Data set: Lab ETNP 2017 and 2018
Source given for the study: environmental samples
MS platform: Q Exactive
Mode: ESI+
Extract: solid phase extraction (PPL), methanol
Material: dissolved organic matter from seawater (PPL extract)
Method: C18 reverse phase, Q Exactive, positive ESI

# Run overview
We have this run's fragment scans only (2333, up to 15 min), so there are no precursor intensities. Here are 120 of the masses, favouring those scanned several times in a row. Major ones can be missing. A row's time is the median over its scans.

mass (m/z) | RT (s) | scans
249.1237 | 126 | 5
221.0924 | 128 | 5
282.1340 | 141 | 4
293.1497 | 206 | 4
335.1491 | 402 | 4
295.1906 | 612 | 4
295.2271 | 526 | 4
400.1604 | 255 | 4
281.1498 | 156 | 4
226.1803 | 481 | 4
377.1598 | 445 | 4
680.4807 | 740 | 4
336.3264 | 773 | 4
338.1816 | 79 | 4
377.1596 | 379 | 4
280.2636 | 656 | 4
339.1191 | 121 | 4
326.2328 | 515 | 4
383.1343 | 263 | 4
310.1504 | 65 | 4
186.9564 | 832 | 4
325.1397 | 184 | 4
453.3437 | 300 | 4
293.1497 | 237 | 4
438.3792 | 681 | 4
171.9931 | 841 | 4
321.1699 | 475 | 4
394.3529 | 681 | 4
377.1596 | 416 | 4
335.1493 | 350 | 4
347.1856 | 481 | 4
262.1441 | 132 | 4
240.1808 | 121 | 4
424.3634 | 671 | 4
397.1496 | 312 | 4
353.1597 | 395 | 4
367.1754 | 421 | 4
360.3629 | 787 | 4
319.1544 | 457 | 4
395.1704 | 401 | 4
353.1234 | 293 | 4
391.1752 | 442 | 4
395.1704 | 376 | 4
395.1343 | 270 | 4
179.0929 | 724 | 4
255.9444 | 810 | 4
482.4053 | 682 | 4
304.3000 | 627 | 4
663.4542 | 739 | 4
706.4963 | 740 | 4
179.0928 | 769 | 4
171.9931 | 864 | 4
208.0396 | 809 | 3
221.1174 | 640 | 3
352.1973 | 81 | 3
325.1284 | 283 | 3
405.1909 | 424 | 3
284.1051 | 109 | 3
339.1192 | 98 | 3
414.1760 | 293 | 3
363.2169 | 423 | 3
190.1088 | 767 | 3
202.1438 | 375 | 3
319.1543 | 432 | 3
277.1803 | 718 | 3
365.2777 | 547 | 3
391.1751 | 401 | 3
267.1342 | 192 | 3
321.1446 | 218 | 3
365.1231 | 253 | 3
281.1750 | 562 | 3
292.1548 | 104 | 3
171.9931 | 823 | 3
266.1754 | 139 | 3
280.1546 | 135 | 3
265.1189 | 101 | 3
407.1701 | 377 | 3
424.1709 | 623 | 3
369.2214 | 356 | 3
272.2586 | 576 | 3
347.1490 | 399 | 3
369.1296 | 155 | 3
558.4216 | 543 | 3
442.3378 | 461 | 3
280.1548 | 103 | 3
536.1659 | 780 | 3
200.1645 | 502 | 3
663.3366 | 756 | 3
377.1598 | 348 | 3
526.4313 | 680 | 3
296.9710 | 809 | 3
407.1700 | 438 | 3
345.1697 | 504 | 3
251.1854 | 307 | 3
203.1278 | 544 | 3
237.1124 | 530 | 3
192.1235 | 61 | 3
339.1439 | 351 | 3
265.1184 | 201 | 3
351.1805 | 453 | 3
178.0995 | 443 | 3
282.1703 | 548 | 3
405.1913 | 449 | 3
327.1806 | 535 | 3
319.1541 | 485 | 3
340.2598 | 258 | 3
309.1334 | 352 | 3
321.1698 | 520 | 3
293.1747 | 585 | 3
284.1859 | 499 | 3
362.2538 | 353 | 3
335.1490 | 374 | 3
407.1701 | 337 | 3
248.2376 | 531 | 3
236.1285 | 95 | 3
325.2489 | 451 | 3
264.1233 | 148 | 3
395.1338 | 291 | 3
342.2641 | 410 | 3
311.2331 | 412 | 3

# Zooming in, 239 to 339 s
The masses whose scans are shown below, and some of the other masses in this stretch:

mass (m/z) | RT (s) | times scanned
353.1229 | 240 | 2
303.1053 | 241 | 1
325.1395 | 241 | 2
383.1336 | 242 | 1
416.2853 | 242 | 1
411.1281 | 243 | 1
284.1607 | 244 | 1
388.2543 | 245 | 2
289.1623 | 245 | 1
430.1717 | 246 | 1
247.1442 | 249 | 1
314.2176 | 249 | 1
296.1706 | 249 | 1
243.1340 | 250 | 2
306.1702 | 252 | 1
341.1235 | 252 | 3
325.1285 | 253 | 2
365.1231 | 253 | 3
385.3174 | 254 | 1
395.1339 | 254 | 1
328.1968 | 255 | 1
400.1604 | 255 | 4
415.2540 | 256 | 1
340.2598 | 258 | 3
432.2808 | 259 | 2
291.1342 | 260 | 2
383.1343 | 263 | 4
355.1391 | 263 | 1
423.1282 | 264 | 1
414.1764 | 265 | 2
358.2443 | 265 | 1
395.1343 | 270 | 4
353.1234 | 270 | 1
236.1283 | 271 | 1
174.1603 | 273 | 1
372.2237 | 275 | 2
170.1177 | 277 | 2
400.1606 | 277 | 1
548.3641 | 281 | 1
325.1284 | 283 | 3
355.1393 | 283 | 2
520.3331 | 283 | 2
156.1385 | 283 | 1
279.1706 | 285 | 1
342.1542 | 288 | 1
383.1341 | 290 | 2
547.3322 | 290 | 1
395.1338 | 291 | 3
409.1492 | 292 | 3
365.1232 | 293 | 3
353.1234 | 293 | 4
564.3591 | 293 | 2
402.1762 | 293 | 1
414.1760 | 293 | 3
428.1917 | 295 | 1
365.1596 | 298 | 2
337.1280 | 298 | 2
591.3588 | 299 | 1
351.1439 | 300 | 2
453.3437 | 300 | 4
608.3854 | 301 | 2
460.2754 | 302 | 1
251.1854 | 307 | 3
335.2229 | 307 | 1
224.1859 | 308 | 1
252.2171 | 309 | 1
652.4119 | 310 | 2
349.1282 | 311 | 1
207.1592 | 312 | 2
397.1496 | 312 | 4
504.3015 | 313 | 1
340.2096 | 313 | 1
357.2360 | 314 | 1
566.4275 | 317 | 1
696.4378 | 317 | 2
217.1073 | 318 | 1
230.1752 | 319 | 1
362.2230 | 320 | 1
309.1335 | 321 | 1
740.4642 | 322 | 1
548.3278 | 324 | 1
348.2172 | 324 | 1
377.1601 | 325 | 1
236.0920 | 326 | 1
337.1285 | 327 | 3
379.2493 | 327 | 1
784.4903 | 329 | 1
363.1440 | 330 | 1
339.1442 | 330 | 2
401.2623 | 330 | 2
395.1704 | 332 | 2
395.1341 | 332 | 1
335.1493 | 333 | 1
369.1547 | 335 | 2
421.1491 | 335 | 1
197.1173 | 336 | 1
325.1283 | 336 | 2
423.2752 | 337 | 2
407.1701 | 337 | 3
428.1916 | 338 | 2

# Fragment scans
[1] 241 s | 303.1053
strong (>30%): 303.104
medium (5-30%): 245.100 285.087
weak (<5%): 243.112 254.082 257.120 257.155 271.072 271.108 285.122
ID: C11H20NaO8+; most likely C11H20O8 as [M+Na]+. No structure assigned.

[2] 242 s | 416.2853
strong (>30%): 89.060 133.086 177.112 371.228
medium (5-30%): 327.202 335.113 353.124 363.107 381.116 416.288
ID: C18H42NO9+; most likely C18H38O9 as [M+NH4]+. No structure assigned. (p = 0.96).
Peak assignments:
416.288 C18H42NO9+ (precursor)
371.228 C16H35O9+ (loss of C2H7N)
327.202 C14H31O8+ (loss of C4H11NO)
177.112 C8H17O4+
133.086 C6H13O3+
89.060 C4H9O2+

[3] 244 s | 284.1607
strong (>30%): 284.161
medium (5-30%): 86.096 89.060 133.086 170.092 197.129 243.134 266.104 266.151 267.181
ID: Tentative composition C13H22N3O4+. Another ion of the same compound would help confirm this. (p = 0.89).
Peak assignments:
284.161 C13H22N3O4+ (precursor)
266.151 C13H20N3O3+ (loss of H2O)
243.134 C11H19N2O4+ (loss of C2H3N)
197.129 C10H17N2O2+ (loss of C3H5NO2)
170.092 C7H12N3O2+
133.086 C6H13O3+
89.060 C4H9O2+
86.096 C5H12N+

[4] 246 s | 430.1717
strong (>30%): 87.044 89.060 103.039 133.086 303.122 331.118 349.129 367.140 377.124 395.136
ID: C19H28NO10+; most likely C19H24O10 as [M+NH4]+. No structure assigned. (p = 0.95).
Peak assignments:
377.124 C19H21O8+ (loss of 2 H2O + NH3)
367.140 C18H23O8+ (loss of CH5NO2)
349.129 C18H21O7+
331.118 C18H19O6+
303.122 C17H19O5+
133.086 C6H13O3+
103.039 C4H7O3+
89.060 C4H9O2+
87.044 C4H7O2+

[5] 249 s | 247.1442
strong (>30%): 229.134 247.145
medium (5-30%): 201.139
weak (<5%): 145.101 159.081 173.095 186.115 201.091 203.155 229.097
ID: Ion formula C14H19N2O2+; adduct and structure open. (p = 1.00).
Peak assignments:
247.145 C14H19N2O2+ (precursor)
229.134 C14H17N2O+ (loss of H2O)
201.139 C13H17N2+ (loss of CH2O2)

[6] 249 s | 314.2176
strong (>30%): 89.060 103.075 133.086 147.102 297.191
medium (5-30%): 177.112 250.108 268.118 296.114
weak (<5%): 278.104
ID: C13H32NO7+; most likely C13H28O7 as [M+NH4]+. No structure assigned. (p = 0.99).
Chance of each structure for C13H28O7 [M+NH4]+:
0.46 hexaethylene glycol monomethyl ether, COCCOCCOCCOCCOCCOCCO
0.54 other
Peak assignments:
297.191 C13H29O7+ (loss of NH3)
147.102 C7H15O3+
133.086 C6H13O3+
103.075 C5H11O2+
89.060 C4H9O2+

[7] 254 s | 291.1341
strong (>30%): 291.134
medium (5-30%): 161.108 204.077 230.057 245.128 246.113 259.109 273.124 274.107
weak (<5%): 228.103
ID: Ion formula C15H19N2O4+; adduct and structure open. (p = 0.97).
Peak assignments:
291.134 C15H19N2O4+ (precursor)
274.107 C15H16NO4+ (loss of NH3)
273.124 C15H17N2O3+ (loss of H2O)
246.113 C14H16NO3+ (loss of CH3NO)
245.128 C14H17N2O2+ (loss of CH2O2)
230.057 C13H10O4+•
228.103 C14H14NO2+ (loss of CH5NO2)
204.077 C12H12O3+•
161.108 C10H13N2+

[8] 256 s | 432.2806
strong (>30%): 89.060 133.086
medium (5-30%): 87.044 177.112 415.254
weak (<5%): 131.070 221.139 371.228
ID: [M+NH4]+ of C18H38O10, probably Nonaethylene glycol, OCCOCCOCCOCCOCCOCCOCCOCCOCCO. (p = 0.88).
Chance of each structure for C18H38O10 [M+NH4]+:
0.88 Nonaethylene glycol, OCCOCCOCCOCCOCCOCCOCCOCCOCCO
0.12 other
Peak assignments:
415.254 C18H39O10+ (loss of NH3)
177.112 C8H17O4+ (*CCOCCOCCOCCO)
133.086 C6H13O3+ (*CCOCCOCCO)
89.060 C4H9O2+ (*CCOCCO)
87.044 C4H7O2+

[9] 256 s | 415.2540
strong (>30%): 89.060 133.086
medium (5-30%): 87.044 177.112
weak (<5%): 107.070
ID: Appears at about the same time as scan 8, and together they fit one molecule, C18H38O10, as [M+NH4]+ there and [M+H]+ here. Level 3: C18H38O10 | [M+H]+ | Nonaethylene glycol or isomer | OCCOCCOCCOCCOCCOCCOCCOCCOCCO.
Peak assignments:
177.112 C8H17O4+
133.086 C6H13O3+
107.070 C4H11O3+
89.060 C4H9O2+
87.044 C4H7O2+

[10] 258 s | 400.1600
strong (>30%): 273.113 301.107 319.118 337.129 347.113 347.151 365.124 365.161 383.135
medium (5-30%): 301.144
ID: C18H26NO9+; most likely C18H22O9 as [M+NH4]+. No structure assigned. (p = 0.97).
Peak assignments:
383.135 C18H23O9+ (loss of NH3)
365.124 C18H21O8+ (loss of H2O + NH3)
347.113 C18H19O7+ (loss of 2 H2O + NH3)
337.129 C17H21O7+ (loss of CH5NO2)
319.118 C17H19O6+
301.107 C17H17O5+
273.113 C16H17O4+

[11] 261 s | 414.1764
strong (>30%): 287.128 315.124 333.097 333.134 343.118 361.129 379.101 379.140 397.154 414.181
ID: C19H28NO9+; most likely C19H24O9 as [M+NH4]+. No structure assigned. (p = 0.96).
Peak assignments:
414.181 C19H28NO9+ (precursor)
379.140 C19H23O8+ (loss of H2O + NH3)
361.129 C19H21O7+ (loss of 2 H2O + NH3)
343.118 C19H19O6+
333.134 C18H21O6+
333.097 C17H17O7+
315.124 C18H19O5+
287.128 C17H19O4+

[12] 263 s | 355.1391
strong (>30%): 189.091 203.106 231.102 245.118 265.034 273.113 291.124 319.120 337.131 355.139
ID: C17H23O8+; most likely C17H22O8 as [M+H]+. No structure assigned. (p = 0.95).
Peak assignments:
355.139 C17H23O8+ (precursor)
291.124 C16H19O5+ (loss of CH2O2 + H2O)
273.113 C16H17O4+
245.118 C15H17O3+
231.102 C14H15O3+
203.106 C13H15O2+
189.091 C12H13O2+

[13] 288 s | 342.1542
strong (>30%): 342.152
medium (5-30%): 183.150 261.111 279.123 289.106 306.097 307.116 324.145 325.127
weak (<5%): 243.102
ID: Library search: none. Formula: undetermined. Neutral losses: NH3 to 325.127, H2O to 324.145, H2O + NH3 to 307.116.

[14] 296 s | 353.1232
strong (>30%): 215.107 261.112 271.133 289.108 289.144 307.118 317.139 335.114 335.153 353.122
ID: C17H21O8+; most likely C17H20O8 as [M+H]+. No structure assigned. (p = 0.88).
Peak assignments:
353.122 C17H21O8+ (precursor)
335.114 C17H19O7+ (loss of H2O)
307.118 C16H19O6+ (loss of CH2O2)
289.108 C16H17O5+ (loss of CH2O2 + H2O)
261.112 C15H17O4+ (loss of C2H4O4)
215.107 C14H15O2+

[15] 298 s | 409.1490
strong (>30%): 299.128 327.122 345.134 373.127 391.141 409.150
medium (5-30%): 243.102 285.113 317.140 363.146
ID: Ion formula C20H25O9+; adduct and structure open. (p = 1.00).
Peak assignments:
409.150 C20H25O9+ (precursor)
345.134 C19H21O6+ (loss of CH2O2 + H2O)
327.122 C19H19O5+
317.140 C18H21O5+ (loss of C2H4O4)
299.128 C18H19O4+
285.113 C17H17O4+
243.102 C15H15O3+

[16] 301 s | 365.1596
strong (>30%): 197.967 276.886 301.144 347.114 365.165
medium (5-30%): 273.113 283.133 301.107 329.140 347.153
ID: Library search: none. Formula: undetermined. Neutral losses: CH2O2 + H2O to 301.144.

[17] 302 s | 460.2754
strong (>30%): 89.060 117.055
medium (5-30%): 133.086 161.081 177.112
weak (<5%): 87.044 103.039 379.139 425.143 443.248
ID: [M+NH4]+ of C19H38O11, probably COC(=O)COCCOCCOCCOCCOCCOCCOCCOCCO. (p = 0.74).
Chance of each structure for C19H38O11 [M+NH4]+:
0.74 COC(=O)COCCOCCOCCOCCOCCOCCOCCOCCO
0.05 O=C(O)CCOCCOCCOCCOCCOCCOCCOCCOCCO
0.21 other
Peak assignments:
177.112 C8H17O4+ (*CCOCCOCCOCCO)
161.081 C7H13O4+
133.086 C6H13O3+ (*CCOCCOCCO)
117.055 C5H9O3+
89.060 C4H9O2+ (*CCOCCO)
87.044 C4H7O2+

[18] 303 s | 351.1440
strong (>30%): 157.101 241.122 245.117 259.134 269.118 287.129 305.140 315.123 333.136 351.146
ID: C18H23O7+; most likely C18H22O7 as [M+H]+. No structure assigned. (p = 0.94).
Chance of each structure for C18H22O7 [M+H]+:
0.15 CCc1oc(=O)cc2c1CC1OC(=O)C3(C)C(O)C(O)C(O)C2(C)C13
0.04 CC1C(=O)OC2CC34C5CC(C(C)(C)C)C3C(=O)OC4(C(=O)O5)C21O
0.04 CC(C)c1oc(=O)cc2c1C(O)C1OC(=O)C3CC(O)C(O)C2(C)C31
0.77 other
Peak assignments:
351.146 C18H23O7+ (precursor)
315.123 C18H19O5+ (loss of 2 H2O)
287.129 C17H19O4+ (loss of CH2O2 + H2O)
269.118 C17H17O3+
259.134 C16H19O3+ (loss of C2H4O4)
245.117 C15H17O3+
241.122 C16H17O2+
157.101 C12H13+

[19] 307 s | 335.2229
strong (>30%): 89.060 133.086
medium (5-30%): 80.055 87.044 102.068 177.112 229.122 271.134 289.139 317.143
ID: C20H31O4+; most likely C20H30O4 as [M+H]+. No structure assigned. (p = 0.78).
Peak assignments:
87.044 C4H7O2+

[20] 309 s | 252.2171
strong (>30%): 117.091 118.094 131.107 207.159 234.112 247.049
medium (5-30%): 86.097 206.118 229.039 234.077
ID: Tentative composition C12H30NO4+. (p = 0.65).
Peak assignments:
207.159 C10H23O4+ (loss of C2H7N)
131.107 C7H15O2+
117.091 C6H13O2+

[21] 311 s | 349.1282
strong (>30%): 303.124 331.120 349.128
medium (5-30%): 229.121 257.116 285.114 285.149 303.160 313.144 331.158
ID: C18H21O7+; most likely C18H20O7 as [M+H]+. No structure assigned. (p = 0.79)

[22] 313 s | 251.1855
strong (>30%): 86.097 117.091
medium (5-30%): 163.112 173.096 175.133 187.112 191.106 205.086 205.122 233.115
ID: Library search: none. Formula: undetermined. Small ions: 117.091 C6H13O2+, 86.097 C5H12N+.

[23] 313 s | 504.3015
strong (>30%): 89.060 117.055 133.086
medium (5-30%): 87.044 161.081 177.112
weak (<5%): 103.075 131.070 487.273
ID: [M+NH4]+ of C21H42O12, probably COC(=O)COCCOCCOCCOCCOCCOCCOCCOCCOCCO. (p = 0.79).
Chance of each structure for C21H42O12 [M+NH4]+:
0.79 COC(=O)COCCOCCOCCOCCOCCOCCOCCOCCOCCO
0.21 other
Peak assignments:
177.112 C8H17O4+ (*CCOCCOCCOCCO)
161.081 C7H13O4+
133.086 C6H13O3+ (*CCOCCOCCO)
117.055 C5H9O3+
89.060 C4H9O2+ (*CCOCCO)
87.044 C4H7O2+

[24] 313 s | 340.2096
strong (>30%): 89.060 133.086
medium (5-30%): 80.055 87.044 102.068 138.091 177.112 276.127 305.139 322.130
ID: C16H31NNaO5+; most likely C16H31NO5 as [M+Na]+. No structure assigned. Another ion of the same compound would help confirm this. (p = 0.74).
Peak assignments:
177.112 C8H17O4+
138.091 C8H12NO+
133.086 C6H13O3+
89.060 C4H9O2+
87.044 C4H7O2+

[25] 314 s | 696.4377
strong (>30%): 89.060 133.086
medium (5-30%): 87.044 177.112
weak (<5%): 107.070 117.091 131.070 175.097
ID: [M+NH4]+ of C30H62O16, probably HO-PEG15-OH, OCCOCCOCCOCCOCCOCCOCCOCCOCCOCCOCCOCCOCCOCCOCCO. (p = 0.89).
Chance of each structure for C30H62O16 [M+NH4]+:
0.89 HO-PEG15-OH, OCCOCCOCCOCCOCCOCCOCCOCCOCCOCCOCCOCCOCCOCCOCCO
0.11 other
Peak assignments:
177.112 C8H17O4+ (*CCOCCOCCOCCO)
133.086 C6H13O3+ (*CCOCCOCCO)
131.070 C6H11O3+
89.060 C4H9O2+ (*CCOCCO)
87.044 C4H7O2+

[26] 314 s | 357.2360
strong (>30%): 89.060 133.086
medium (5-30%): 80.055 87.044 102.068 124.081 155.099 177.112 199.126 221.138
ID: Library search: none. Formula: undetermined. Small ions: 133.086 C6H13O3+, 89.060 C4H9O2+, 87.044 C4H7O2+.

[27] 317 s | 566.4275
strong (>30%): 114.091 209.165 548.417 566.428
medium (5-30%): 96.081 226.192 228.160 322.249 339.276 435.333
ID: [M+H]+ of C30H55N5O5; best candidate, uncertain: O=C1CCCCCNC(=O)CCCCCNC(=O)CCCCCNC(=O)CCCCCNC(=O)CCCCCN1. (p = 0.58).
Chance of each structure for C30H55N5O5 [M+H]+:
0.58 O=C1CCCCCNC(=O)CCCCCNC(=O)CCCCCNC(=O)CCCCCNC(=O)CCCCCN1
0.42 other
Peak assignments:
566.428 C30H56N5O5+ (precursor)
548.417 C30H54N5O4+ (loss of H2O)
435.333 C24H43N4O3+
339.276 C18H35N4O2+
322.249 C18H32N3O2+
228.160 C12H22NO3+
226.192 C12H24N3O+
209.165 C12H21N2O+
114.091 C6H12NO+
96.081 C6H10N+

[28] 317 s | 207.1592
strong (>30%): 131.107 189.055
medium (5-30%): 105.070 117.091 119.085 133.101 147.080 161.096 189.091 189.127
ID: C10H23O4+; most likely C10H22O4 as [M+H]+. No structure assigned.

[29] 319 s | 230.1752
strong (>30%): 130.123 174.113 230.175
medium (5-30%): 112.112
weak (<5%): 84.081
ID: [M+H]+ of C12H23NO3, probably Icaridin, CCC(C)OC(=O)N1CCCCC1CCO. (p = 0.81). Likely class: Piperidines.
Chance of each structure for C12H23NO3 [M+H]+:
0.81 Icaridin, CCC(C)OC(=O)N1CCCCC1CCO
0.19 other
Peak assignments:
230.175 C12H24NO3+ (precursor)
174.113 C8H16NO3+ (*OC(=O)N1CCCCC1CCO)
130.123 C7H16NO+ (*N1CCCCC1CCO)
112.112 C7H14N+

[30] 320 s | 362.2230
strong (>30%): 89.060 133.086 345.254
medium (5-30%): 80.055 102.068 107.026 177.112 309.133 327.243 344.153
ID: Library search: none. Formula: undetermined. Small ions: 133.086 C6H13O3+, 89.060 C4H9O2+.

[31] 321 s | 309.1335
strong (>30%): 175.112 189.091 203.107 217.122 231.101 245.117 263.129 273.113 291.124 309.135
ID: C16H21O6+; most likely C16H20O6 as [M+H]+. No structure assigned. (p = 0.95).
Peak assignments:
309.135 C16H21O6+ (precursor)
273.113 C16H17O4+ (loss of 2 H2O)
263.129 C15H19O4+ (loss of CH2O2)
245.117 C15H17O3+ (loss of CH2O2 + H2O)
231.101 C14H15O3+ (loss of C2H6O3)
217.122 C14H17O2+ (loss of C2H4O4)
203.107 C13H15O2+
189.091 C12H13O2+
175.112 C12H15O+

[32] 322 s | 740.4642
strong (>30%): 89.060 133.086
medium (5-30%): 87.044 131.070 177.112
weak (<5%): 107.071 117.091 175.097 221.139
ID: [M+NH4]+ of C32H66O17, probably HO-PEG16-OH, OCCOCCOCCOCCOCCOCCOCCOCCOCCOCCOCCOCCOCCOCCOCCOCCO. (p = 0.84).
Chance of each structure for C32H66O17 [M+NH4]+:
0.84 HO-PEG16-OH, OCCOCCOCCOCCOCCOCCOCCOCCOCCOCCOCCOCCOCCOCCOCCOCCO
0.16 other
Peak assignments:
177.112 C8H17O4+ (*CCOCCOCCOCCO)
133.086 C6H13O3+ (*CCOCCOCCO)
131.070 C6H11O3+
89.060 C4H9O2+ (*CCOCCO)
87.044 C4H7O2+

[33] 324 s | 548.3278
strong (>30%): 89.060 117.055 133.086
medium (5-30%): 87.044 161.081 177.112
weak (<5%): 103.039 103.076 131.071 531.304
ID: [M+NH4]+ of C23H46O13, probably COC(=O)COCCOCCOCCOCCOCCOCCOCCOCCOCCOCCO. (p = 0.73).
Chance of each structure for C23H46O13 [M+NH4]+:
0.73 COC(=O)COCCOCCOCCOCCOCCOCCOCCOCCOCCOCCO
0.04 O=C(O)CCOCCOCCOCCOCCOCCOCCOCCOCCOCCOCCO
0.23 other
Peak assignments:
177.112 C8H17O4+ (*CCOCCOCCOCCO)
161.081 C7H13O4+
133.086 C6H13O3+ (*CCOCCOCCO)
117.055 C5H9O3+
89.060 C4H9O2+ (*CCOCCO)
87.044 C4H7O2+

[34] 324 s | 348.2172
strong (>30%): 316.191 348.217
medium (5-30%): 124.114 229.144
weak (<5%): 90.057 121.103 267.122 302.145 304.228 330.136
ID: C20H30NO4+; most likely C20H29NO4 as [M+H]+. No structure assigned. (p = 0.84).
Peak assignments:
348.217 C20H30NO4+ (precursor)
316.191 C19H26NO3+ (loss of CH4O)
304.228 C19H30NO2+ (loss of CO2)
229.144 C12H21O4+

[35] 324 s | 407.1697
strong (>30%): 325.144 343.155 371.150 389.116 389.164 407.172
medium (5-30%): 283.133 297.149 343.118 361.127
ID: C21H27O8+; most likely C21H26O8 as [M+H]+. No structure assigned. (p = 0.75).
Peak assignments:
407.172 C21H27O8+ (precursor)
371.150 C21H23O6+ (loss of 2 H2O)
343.155 C20H23O5+ (loss of CH2O2 + H2O)
343.118 C19H19O6+
325.144 C20H21O4+
297.149 C19H21O3+
283.133 C18H19O3+

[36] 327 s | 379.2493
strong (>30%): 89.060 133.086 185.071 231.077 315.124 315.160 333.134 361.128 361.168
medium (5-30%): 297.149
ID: Tentative composition C22H35O5+. This scan alone may not settle the call. Some main peaks are unassigned, so the spectrum may be mixed.

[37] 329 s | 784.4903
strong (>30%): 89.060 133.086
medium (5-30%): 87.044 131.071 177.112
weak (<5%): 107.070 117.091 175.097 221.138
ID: [M+NH4]+ of C34H70O18, probably HO-PEG17-OH, OCCOCCOCCOCCOCCOCCOCCOCCOCCOCCOCCOCCOCCOCCOCCOCCOCCO. (p = 0.87).
Chance of each structure for C34H70O18 [M+NH4]+:
0.87 HO-PEG17-OH, OCCOCCOCCOCCOCCOCCOCCOCCOCCOCCOCCOCCOCCOCCOCCOCCOCCO
0.13 other
Peak assignments:
177.112 C8H17O4+ (*CCOCCOCCOCCO)
133.086 C6H13O3+ (*CCOCCOCCO)
131.071 C6H11O3+
89.060 C4H9O2+ (*CCOCCO)
87.044 C4H7O2+

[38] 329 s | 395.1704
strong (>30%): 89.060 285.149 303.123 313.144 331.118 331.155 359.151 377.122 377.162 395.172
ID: C20H27O8+; most likely C20H26O8 as [M+H]+. No structure assigned. (p = 0.95).
Peak assignments:
395.172 C20H27O8+ (precursor)
331.155 C19H23O5+ (loss of CH2O2 + H2O)
331.118 C18H19O6+
313.144 C19H21O4+
303.123 C17H19O5+ (loss of C3H8O3)
285.149 C18H21O3+
89.060 C4H9O2+

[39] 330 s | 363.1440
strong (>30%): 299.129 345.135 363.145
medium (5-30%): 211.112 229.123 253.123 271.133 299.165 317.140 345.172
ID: C19H23O7+; most likely C19H22O7 as [M+H]+. No structure assigned. (p = 0.93).
Chance of each structure for C19H22O7 [M+H]+:
0.12 Nagilactone C, CC(C)c1oc(=O)cc2c1C(O)C1OC(=O)C3(C)C(O)C4OC4C2(C)C13
0.88 other
Peak assignments:
363.145 C19H23O7+ (precursor)
317.140 C18H21O5+ (loss of CH2O2)
299.129 C18H19O4+ (loss of CH2O2 + H2O)
271.133 C17H19O3+ (loss of C2H4O4)
253.123 C17H17O2+
229.123 C15H17O2+
211.112 C15H15O+

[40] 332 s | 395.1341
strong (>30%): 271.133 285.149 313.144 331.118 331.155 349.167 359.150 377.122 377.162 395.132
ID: C19H23O9+; most likely C19H22O9 as [M+H]+. No structure assigned. (p = 0.91).
Peak assignments:
395.132 C19H23O9+ (precursor)
331.118 C18H19O6+ (loss of CH2O2 + H2O)
271.133 C17H19O3+

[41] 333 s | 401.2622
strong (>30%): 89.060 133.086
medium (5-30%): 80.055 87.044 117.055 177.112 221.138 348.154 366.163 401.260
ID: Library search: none. Formula: undetermined. Small ions: 133.086 C6H13O3+, 117.055 C5H9O3+, 89.060 C4H9O2+, 87.044 C4H7O2+.

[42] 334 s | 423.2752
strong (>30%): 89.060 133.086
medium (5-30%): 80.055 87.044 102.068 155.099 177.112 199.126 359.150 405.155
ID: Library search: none. Candidate ion formulas, none certain: C24H39O6+ 0.28. Small ions: 133.086 C6H13O3+, 89.060 C4H9O2+, 87.044 C4H7O2+.

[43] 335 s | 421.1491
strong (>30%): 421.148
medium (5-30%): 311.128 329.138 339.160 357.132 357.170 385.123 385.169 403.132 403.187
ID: Ion formula C21H25O9+; adduct and structure open. This scan alone may not settle the call. (p = 0.90).
Peak assignments:
421.148 C21H25O9+ (precursor)
329.138 C19H21O5+ (loss of C2H4O4)
311.128 C19H19O4+

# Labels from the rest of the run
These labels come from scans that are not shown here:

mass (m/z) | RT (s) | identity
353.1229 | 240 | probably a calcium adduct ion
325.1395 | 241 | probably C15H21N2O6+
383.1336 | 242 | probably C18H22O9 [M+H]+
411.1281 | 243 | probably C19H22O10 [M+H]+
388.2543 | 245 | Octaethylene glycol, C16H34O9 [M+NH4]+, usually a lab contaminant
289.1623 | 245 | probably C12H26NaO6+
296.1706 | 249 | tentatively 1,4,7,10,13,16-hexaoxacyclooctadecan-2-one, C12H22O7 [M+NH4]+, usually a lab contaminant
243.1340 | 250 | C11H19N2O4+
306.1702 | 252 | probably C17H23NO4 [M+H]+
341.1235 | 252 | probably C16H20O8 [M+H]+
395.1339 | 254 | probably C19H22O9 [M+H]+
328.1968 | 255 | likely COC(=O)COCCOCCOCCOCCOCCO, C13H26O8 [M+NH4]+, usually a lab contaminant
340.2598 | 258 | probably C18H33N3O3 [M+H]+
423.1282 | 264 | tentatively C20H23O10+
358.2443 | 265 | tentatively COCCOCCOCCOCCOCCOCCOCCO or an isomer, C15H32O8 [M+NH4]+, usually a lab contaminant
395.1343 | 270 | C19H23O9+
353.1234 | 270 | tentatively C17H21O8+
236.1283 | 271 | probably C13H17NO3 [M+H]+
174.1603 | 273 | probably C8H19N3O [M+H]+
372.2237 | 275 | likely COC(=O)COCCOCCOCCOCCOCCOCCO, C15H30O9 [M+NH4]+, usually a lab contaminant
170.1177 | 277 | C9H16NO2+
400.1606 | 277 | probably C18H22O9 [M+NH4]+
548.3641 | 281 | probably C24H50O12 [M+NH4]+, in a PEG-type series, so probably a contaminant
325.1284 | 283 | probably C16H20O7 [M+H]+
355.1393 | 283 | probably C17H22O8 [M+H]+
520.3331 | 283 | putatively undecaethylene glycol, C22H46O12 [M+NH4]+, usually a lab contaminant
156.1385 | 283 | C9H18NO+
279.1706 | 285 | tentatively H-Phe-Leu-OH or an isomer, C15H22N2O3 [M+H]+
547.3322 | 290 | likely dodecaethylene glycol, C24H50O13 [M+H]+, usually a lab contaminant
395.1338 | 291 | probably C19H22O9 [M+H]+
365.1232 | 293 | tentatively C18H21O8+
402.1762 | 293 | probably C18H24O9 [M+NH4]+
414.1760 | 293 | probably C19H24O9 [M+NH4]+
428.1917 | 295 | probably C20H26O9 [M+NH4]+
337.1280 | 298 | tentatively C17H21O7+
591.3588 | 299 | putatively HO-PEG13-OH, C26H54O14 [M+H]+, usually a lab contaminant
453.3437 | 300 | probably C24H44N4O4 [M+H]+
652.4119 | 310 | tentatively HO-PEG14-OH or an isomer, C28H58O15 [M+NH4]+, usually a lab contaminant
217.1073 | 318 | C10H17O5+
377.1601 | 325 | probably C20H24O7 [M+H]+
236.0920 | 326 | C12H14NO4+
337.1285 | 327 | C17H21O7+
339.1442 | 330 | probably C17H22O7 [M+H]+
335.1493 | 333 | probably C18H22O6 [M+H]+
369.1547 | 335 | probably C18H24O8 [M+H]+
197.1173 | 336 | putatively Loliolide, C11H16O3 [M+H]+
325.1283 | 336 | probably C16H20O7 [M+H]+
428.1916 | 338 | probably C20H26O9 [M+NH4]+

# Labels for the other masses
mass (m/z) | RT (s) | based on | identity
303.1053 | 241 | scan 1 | probably C11H20O8 [M+Na]+
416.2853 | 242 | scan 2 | probably C18H38O9 [M+NH4]+, in a PEG-type series, so probably a contaminant
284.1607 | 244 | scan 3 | tentatively C13H22N3O4+
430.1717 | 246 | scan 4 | probably C19H24O10 [M+NH4]+
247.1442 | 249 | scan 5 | C14H19N2O2+
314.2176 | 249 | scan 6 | probably C13H28O7 [M+NH4]+, in a PEG-type series, so probably a contaminant
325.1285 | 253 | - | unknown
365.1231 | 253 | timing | probably [M+H-H2O]+ of the molecule that gives 400.1604 (C18H22O9)
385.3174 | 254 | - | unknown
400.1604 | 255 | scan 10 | probably C18H22O9 [M+NH4]+
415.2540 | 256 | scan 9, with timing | probably [M+H]+ of the molecule that gives 432.2808 (likely Nonaethylene glycol), usually a lab contaminant
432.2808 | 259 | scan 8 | likely Nonaethylene glycol, C18H38O10 [M+NH4]+, usually a lab contaminant
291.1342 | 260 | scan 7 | C15H19N2O4+
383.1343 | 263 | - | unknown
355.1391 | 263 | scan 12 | probably C17H22O8 [M+H]+
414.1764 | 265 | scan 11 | probably C19H24O9 [M+NH4]+
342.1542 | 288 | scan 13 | unknown
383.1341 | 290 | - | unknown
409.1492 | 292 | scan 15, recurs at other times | C20H25O9+ (perhaps background, or a peak's tail)
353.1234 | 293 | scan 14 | probably C17H20O8 [M+H]+
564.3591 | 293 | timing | probably [M+NH4]+ of the molecule that gives 547.3322 (likely dodecaethylene glycol), usually a lab contaminant
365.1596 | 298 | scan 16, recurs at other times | unknown (perhaps background, or a peak's tail)
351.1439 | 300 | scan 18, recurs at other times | probably C18H22O7 [M+H]+ (perhaps background, or a peak's tail)
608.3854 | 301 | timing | probably [M+NH4]+ of the molecule that gives 591.3588 (putatively HO-PEG13-OH), usually a lab contaminant
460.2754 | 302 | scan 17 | likely COC(=O)COCCOCCOCCOCCOCCOCCOCCOCCO, C19H38O11 [M+NH4]+, usually a lab contaminant
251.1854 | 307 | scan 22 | unknown
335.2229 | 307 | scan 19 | probably C20H30O4 [M+H]+, in a PEG-type series, so probably a contaminant
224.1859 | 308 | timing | probably [M+NH4]+ of the molecule that gives 207.1592 (C10H22O4)
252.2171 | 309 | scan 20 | tentatively C12H30NO4+
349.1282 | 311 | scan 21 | probably C18H20O7 [M+H]+
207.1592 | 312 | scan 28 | probably C10H22O4 [M+H]+
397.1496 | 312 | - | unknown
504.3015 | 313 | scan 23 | likely COC(=O)COCCOCCOCCOCCOCCOCCOCCOCCOCCO, C21H42O12 [M+NH4]+, usually a lab contaminant
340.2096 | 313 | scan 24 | probably C16H31NO5 [M+Na]+
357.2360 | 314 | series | probably a PEG-type polymer or detergent, in a series 44.026 Da apart in neutral mass
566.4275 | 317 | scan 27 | tentatively O=C1CCCCCNC(=O)CCCCCNC(=O)CCCCCNC(=O)CCCCCNC(=O)CCCCCN1, C30H55N5O5 [M+H]+, usually a lab contaminant
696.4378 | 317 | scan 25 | likely HO-PEG15-OH, C30H62O16 [M+NH4]+, usually a lab contaminant
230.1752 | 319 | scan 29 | likely Icaridin, C12H23NO3 [M+H]+
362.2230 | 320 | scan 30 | unknown
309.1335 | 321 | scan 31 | probably C16H20O6 [M+H]+
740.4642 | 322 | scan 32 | likely HO-PEG16-OH, C32H66O17 [M+NH4]+, usually a lab contaminant
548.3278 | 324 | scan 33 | likely COC(=O)COCCOCCOCCOCCOCCOCCOCCOCCOCCOCCO, C23H46O13 [M+NH4]+, usually a lab contaminant
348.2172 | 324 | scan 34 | probably C20H29NO4 [M+H]+
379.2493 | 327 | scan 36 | tentatively C22H35O5+ (the spectrum may be mixed), in a PEG-type series, so probably a contaminant
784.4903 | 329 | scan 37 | likely HO-PEG17-OH, C34H70O18 [M+NH4]+, usually a lab contaminant
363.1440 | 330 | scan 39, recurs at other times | probably C19H22O7 [M+H]+ (perhaps background, or a peak's tail)
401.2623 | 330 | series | probably a PEG-type polymer or detergent, in a series 44.026 Da apart in neutral mass
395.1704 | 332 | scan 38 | probably C20H26O8 [M+H]+
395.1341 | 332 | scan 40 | probably C19H22O9 [M+H]+
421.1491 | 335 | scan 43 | probably C21H25O9+
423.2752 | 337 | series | probably a PEG-type polymer or detergent, in a series 44.026 Da apart in neutral mass
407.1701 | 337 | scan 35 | probably C21H26O8 [M+H]+

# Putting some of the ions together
- At 255 s, 2 masses probably come from one molecule, C18H22O9: 400.1604 [M+NH4]+ and 365.1231 [M+H-H2O]+.
- At 259 s, 2 masses probably come from one molecule, likely Nonaethylene glycol (C18H38O10), usually a lab contaminant: 432.2808 [M+NH4]+ and 415.2540 [M+H]+.
- At 290 s, 2 masses probably come from one molecule, likely dodecaethylene glycol (C24H50O13), usually a lab contaminant: 547.3322 [M+H]+ and 564.3591 [M+NH4]+.
- At 299 s, 2 masses probably come from one molecule, putatively HO-PEG13-OH (C26H54O14), usually a lab contaminant: 591.3588 [M+H]+ and 608.3854 [M+NH4]+.
- At 312 s, 2 masses probably come from one molecule, C10H22O4: 207.1592 [M+H]+ and 224.1859 [M+NH4]+.